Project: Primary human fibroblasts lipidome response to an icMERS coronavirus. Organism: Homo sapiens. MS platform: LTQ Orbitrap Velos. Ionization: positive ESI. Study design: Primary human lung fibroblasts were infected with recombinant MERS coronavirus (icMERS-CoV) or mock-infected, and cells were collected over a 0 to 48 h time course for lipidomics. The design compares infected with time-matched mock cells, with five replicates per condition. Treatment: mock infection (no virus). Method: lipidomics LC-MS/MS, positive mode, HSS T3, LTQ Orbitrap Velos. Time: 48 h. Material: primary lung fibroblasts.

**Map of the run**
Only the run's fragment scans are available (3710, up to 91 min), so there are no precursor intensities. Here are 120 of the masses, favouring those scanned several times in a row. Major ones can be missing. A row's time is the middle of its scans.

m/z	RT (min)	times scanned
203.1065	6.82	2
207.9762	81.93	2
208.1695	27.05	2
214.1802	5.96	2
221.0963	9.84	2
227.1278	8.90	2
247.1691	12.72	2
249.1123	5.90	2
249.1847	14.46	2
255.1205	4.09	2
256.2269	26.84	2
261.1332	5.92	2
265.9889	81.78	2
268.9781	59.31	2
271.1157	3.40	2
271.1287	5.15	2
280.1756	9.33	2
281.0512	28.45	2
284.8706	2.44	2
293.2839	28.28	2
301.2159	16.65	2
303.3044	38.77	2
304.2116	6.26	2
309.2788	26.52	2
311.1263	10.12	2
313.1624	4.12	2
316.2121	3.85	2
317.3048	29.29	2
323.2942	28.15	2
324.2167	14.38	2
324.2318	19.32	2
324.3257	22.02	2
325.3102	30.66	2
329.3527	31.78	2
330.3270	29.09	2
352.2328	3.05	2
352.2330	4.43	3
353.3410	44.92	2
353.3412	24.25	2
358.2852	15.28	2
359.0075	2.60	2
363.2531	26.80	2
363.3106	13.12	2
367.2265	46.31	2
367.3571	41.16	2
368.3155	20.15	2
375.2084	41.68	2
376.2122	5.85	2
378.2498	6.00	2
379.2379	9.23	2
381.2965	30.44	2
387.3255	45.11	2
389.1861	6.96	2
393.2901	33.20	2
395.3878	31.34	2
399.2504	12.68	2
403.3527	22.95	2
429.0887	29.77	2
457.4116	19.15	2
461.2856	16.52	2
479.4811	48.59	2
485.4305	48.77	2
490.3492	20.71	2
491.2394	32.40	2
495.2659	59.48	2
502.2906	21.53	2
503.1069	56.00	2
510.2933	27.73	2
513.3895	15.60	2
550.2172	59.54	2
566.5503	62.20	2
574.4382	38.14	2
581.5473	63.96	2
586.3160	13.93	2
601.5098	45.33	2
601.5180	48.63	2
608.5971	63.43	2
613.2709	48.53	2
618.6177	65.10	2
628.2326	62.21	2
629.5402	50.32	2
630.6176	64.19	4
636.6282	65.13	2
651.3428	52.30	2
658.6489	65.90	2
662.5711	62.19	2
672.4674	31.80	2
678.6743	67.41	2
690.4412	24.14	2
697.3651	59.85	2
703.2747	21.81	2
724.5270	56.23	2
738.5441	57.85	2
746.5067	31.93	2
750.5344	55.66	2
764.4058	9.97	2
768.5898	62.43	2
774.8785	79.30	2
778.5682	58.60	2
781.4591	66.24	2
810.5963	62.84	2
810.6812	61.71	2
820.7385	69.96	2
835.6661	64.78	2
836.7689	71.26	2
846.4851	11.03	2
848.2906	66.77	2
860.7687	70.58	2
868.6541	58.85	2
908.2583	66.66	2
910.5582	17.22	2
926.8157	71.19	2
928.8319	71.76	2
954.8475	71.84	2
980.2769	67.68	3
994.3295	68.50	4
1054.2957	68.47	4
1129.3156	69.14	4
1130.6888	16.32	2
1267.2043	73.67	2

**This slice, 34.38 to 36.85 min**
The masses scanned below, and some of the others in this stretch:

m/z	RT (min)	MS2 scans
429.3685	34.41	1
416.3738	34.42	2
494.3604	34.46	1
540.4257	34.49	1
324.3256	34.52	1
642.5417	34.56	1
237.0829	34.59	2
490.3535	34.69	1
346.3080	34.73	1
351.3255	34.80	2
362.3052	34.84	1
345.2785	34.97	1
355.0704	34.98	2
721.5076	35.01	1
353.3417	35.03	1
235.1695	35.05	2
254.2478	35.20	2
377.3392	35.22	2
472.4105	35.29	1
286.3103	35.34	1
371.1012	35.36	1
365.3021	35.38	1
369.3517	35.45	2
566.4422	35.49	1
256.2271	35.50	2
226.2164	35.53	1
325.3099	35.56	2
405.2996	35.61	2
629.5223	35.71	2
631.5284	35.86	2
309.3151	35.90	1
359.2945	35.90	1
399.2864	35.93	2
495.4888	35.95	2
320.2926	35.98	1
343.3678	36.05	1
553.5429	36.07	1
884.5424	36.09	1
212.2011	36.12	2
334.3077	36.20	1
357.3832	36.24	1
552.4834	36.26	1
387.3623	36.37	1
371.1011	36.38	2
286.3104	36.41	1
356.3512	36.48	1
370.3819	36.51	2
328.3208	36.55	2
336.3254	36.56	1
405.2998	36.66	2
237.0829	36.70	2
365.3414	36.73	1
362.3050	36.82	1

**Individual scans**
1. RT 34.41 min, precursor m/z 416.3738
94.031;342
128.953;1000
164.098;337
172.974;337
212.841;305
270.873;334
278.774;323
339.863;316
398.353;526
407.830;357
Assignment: Tentative composition C24H50NO4+. A better scan would help confirm this.

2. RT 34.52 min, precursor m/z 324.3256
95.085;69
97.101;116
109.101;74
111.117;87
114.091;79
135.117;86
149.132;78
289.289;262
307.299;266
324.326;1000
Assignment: Ion C21H42NO+, likely [M+H]+ of C21H41NO; structure open. Class: Fatty Acyls.
Assigned peaks:
324.326: C21H42NO+ precursor
307.299: C21H39O+
289.289: C21H37+
149.132: C11H17+
135.117: C10H15+
114.091: C6H12NO+
111.117: C8H15+
109.101: C8H13+
97.101: C7H13+
95.085: C7H11+

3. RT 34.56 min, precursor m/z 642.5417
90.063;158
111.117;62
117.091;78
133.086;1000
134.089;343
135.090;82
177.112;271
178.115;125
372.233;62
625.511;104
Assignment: Small ions: 133.086 C6H13O3+, 117.091 C6H13O2+, 111.117 C8H15+. Possible markers: 133.086 (polyethylene glycol unit).

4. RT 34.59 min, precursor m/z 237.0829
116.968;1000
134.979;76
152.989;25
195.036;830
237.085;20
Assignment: Likely inorganic or metal-containing ion.

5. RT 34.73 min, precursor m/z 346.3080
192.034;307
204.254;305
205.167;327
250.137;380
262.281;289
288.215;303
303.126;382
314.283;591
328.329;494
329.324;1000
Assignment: Ion formula C21H41NNaO+; adduct and structure open. This ion alone may not settle the call.

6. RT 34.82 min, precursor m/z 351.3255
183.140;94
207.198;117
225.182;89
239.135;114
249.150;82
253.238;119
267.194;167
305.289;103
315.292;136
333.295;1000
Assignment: Ion formula C23H43O2+; adduct and structure open. A better scan would help confirm this. Much of the strong signal is not assigned to this ion.

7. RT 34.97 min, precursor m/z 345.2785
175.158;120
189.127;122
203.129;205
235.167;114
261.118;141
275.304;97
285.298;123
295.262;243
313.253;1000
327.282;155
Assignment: Ion C23H37O2+, likely [M+H]+ of C23H36O2; structure open.
Assigned peaks:
313.253: C22H33O+
295.262: C19H35O2+
189.127: C13H17O+

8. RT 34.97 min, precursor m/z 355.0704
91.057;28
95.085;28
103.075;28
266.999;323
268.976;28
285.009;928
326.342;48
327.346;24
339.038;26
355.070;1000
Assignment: Likely siloxane background ion.

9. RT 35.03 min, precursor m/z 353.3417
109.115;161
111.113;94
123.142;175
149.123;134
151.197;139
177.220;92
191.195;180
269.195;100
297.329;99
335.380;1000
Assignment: Ion formula C23H45O2+; adduct and structure open. A better scan would help confirm this. Much of the strong signal is not assigned to this ion.

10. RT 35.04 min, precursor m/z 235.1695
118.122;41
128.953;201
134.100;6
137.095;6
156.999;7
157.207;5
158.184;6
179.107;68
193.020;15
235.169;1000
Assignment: Losses from the precursor: C4H8 to 179.107.

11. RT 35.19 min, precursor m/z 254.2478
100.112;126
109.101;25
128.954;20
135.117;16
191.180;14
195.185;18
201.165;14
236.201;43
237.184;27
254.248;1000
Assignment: Ion formula C16H32NO+; adduct and structure open.
Assigned peaks:
254.248: C16H32NO+ precursor
135.117: C10H15+
109.101: C8H13+
100.112: C6H14N+

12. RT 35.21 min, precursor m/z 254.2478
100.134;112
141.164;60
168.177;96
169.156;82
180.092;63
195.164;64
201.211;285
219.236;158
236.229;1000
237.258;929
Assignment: Ion formula C16H32NO+; adduct and structure open. A better scan would help confirm this. Much of the strong signal is not assigned to this ion.

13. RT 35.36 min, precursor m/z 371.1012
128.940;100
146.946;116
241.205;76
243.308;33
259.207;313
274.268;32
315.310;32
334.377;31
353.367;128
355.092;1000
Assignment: Likely siloxane background ion. A better scan would help confirm this.

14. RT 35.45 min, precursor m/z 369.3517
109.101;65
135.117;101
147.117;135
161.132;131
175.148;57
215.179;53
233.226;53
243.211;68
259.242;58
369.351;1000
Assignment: Ion formula C27H45+; adduct and structure open. Class: Steroids and steroid derivatives.
Assigned peaks:
369.351: C27H45+ precursor
259.242: C19H31+
243.211: C18H27+
233.226: C17H29+
215.179: C16H23+
175.148: C13H19+
161.132: C12H17+
147.117: C11H15+
135.117: C10H15+
109.101: C8H13+

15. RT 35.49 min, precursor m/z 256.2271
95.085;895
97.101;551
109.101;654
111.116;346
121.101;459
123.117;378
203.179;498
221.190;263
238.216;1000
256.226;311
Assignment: Ion formula C15H30NO2+; adduct and structure open.
Assigned peaks:
256.226: C15H30NO2+ precursor
238.216: C15H28NO+
221.190: C15H25O+
203.179: C15H23+
123.117: C9H15+
121.101: C9H13+
111.116: C8H15+
109.101: C8H13+
97.101: C7H13+
95.085: C7H11+

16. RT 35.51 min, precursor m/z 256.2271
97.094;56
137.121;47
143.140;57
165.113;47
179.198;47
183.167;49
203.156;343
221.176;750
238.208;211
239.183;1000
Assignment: Tentative composition C15H30NO2+. Much of the strong signal is not assigned to this ion.

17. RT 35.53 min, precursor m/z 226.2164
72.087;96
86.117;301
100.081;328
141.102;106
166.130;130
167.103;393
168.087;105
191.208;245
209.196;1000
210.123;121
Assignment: Tentative composition C14H28NO+. A better scan would help confirm this. Much of the strong signal is not assigned to this ion.

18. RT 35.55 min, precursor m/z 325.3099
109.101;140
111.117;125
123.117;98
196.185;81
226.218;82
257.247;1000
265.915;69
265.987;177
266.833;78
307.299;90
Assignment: Tentative composition C21H41O2+.
Chance of each structure:
cyclopentyl hexadecanoate, CCCCCCCCCCCCCCCC(=O)OC1CCCC1 as [M+H]+ (0.17)
Propylene glycol monostearate, CCCCCCCCCCCCCCCCCC(=O)OCC(C)O as [M+H-H2O]+ (0.09)
none of these (0.74)
Assigned peaks:
307.299: C21H39O+
257.247: C16H33O2+
123.117: C9H15+
111.117: C8H15+
109.101: C8H13+

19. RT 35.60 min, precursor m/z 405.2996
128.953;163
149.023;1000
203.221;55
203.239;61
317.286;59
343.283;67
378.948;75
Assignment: Tentative composition C25H41O4+.
Assigned peaks:
149.023: C8H5O3+

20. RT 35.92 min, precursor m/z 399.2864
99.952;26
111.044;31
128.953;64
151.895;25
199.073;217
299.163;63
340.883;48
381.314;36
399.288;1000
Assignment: Small ions: 111.044 C6H7O2+. Tentative formulas, best first: C24H40NaO3+ 0.10.

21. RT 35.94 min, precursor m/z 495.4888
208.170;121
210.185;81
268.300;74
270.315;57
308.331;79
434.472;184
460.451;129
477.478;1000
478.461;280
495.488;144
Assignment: Ion C31H63N2O2+, likely [M+H]+ of C31H62N2O2; structure open.
Assigned peaks:
495.488: C31H63N2O2+ precursor
478.461: C31H60NO2+
477.478: C31H61N2O+
460.451: C31H58NO+
434.472: C30H60N+
308.331: C21H42N+
270.315: C18H40N+
268.300: C18H38N+
210.185: C13H24NO+
208.170: C13H22NO+

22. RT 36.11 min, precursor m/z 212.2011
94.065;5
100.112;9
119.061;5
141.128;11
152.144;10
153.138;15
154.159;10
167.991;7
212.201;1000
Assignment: Tentative composition C13H26NO+. The call may need more than this one scan.
Assigned peaks:
212.201: C13H26NO+ precursor
154.159: C10H20N+
152.144: C10H18N+
141.128: C9H17O+
100.112: C6H14N+
94.065: C6H8N+

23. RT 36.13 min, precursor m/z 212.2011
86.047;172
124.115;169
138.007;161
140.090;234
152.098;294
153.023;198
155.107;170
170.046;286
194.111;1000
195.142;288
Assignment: Tentative composition C13H26NO+. Much of the strong signal is not assigned to this ion.

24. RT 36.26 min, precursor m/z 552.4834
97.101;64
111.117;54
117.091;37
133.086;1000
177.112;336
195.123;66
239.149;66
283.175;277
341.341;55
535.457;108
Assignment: [M+NH4]+ of C30H62O7; a weak lead is CCCCCCCCCCCCCCCCCCOCCOCCOCCOCCOCCOCCO or something close to it. Class: Organooxygen compounds.
Chance of each structure for C30H62O7 [M+NH4]+:
CCCCCCCCCCCCCCCCCCOCCOCCOCCOCCOCCOCCO (0.34)
none of these (0.66)
Assigned peaks:
535.457: C30H63O7+
283.175: C12H27O7+
239.149: C10H23O6+
195.123: C8H19O5+
111.117: C8H15+
97.101: C7H13+

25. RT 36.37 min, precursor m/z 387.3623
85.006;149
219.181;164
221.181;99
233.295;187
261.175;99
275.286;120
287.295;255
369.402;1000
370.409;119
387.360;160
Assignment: Tentative composition C27H47O+. A better scan would help confirm this. Much of the strong signal is not assigned to this ion.

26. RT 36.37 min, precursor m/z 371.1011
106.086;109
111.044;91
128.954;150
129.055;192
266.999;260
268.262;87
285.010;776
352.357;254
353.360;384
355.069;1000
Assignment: Likely siloxane background ion.

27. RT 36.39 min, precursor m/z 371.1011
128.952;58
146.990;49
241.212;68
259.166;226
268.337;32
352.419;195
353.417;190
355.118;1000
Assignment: Likely siloxane background ion. A better scan would help confirm this.

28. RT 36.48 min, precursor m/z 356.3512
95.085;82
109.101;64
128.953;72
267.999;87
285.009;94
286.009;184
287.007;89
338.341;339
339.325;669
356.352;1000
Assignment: Losses from the precursor: NH3 to 339.325, H2O to 338.341. Tentative formulas, best first: C22H46NO2+ 0.92. The first would be C22H45NO2 as [M+H]+. If C22H46NO2+: peaks explained: 339.325 C22H43O2+, 338.341 C22H44NO+, 109.101 C8H13+, 95.085 C7H11+. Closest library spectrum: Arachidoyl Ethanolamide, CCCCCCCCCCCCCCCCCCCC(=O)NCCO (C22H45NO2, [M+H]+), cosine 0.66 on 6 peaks; too weak to name it.

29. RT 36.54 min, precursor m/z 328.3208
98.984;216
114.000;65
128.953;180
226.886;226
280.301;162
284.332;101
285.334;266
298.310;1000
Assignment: Tentative composition C20H42NO2+.
Assigned peaks:
298.310: C19H40NO+
284.332: C19H42N+
280.301: C19H38N+

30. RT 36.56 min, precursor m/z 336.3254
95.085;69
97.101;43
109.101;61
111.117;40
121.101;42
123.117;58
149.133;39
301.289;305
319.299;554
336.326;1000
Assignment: Ion formula C22H42NO+; adduct and structure open.
Assigned peaks:
336.326: C22H42NO+ precursor
319.299: C22H39O+
301.289: C22H37+
149.133: C11H17+
123.117: C9H15+
121.101: C9H13+
111.117: C8H15+
109.101: C8H13+
97.101: C7H13+
95.085: C7H11+

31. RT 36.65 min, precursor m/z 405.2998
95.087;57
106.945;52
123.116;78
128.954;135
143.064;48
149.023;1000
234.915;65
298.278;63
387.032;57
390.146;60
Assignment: Small ions: 123.116 C9H15+. Tentative formulas, best first: C25H41O4+ 0.28.

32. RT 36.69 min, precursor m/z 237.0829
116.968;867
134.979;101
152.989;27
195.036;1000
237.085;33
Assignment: Likely inorganic or metal-containing ion.

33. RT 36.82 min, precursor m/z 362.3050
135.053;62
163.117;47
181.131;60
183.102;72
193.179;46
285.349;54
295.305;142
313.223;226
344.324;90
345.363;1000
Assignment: Tentative composition C23H40NO2+. Much of the strong signal is not assigned to this ion.

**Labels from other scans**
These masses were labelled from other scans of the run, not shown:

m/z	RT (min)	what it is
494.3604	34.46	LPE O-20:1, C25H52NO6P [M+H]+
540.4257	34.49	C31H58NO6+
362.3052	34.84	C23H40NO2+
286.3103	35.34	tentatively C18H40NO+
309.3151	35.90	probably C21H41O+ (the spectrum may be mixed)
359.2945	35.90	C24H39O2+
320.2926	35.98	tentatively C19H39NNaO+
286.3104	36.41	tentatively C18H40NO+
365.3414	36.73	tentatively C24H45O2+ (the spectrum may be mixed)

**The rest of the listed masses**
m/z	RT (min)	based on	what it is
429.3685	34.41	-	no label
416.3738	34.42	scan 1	tentatively C24H50NO4+
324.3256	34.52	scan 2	probably C21H41NO [M+H]+
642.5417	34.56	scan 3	no label
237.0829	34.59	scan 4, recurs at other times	probably an inorganic or metal-containing ion (perhaps background, or a peak's tail)
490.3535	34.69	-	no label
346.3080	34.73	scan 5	probably C21H41NNaO+
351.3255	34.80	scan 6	probably C23H43O2+ (the spectrum may be mixed)
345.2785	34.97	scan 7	probably C23H36O2 [M+H]+
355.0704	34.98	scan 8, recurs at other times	probably a siloxane background ion (perhaps background, or a peak's tail)
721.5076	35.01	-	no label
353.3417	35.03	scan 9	probably C23H45O2+ (the spectrum may be mixed)
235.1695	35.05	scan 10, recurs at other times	no label (perhaps background, or a peak's tail)
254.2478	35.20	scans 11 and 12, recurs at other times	C16H32NO+ (perhaps background, or a peak's tail)
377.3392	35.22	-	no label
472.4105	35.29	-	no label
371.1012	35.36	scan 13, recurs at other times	probably a siloxane background ion (perhaps background, or a peak's tail)
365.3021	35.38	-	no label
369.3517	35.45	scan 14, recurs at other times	C27H45+ (perhaps background, or a peak's tail)
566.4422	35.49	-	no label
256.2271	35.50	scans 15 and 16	C15H30NO2+
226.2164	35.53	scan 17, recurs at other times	tentatively C14H28NO+ (the spectrum may be mixed) (perhaps background, or a peak's tail)
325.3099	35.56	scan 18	tentatively C21H41O2+
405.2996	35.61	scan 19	tentatively C25H41O4+
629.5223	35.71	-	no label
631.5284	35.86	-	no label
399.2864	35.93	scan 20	no label
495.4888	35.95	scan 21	probably C31H62N2O2 [M+H]+
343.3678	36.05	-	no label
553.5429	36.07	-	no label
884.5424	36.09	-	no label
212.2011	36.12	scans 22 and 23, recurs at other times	tentatively C13H26NO+ (perhaps background, or a peak's tail)
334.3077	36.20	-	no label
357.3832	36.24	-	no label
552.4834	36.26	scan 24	tentatively CCCCCCCCCCCCCCCCCCOCCOCCOCCOCCOCCOCCO or an isomer, C30H62O7 [M+NH4]+, usually a lab contaminant
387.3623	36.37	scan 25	tentatively C27H47O+ (the spectrum may be mixed)
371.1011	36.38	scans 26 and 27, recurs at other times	probably a siloxane background ion (perhaps background, or a peak's tail)
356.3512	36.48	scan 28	no label
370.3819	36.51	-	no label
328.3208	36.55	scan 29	tentatively C20H42NO2+
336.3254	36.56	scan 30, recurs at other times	C22H42NO+ (perhaps background, or a peak's tail)
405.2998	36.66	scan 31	no label
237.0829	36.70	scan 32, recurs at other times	probably an inorganic or metal-containing ion (perhaps background, or a peak's tail)
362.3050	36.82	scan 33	tentatively C23H40NO2+ (the spectrum may be mixed)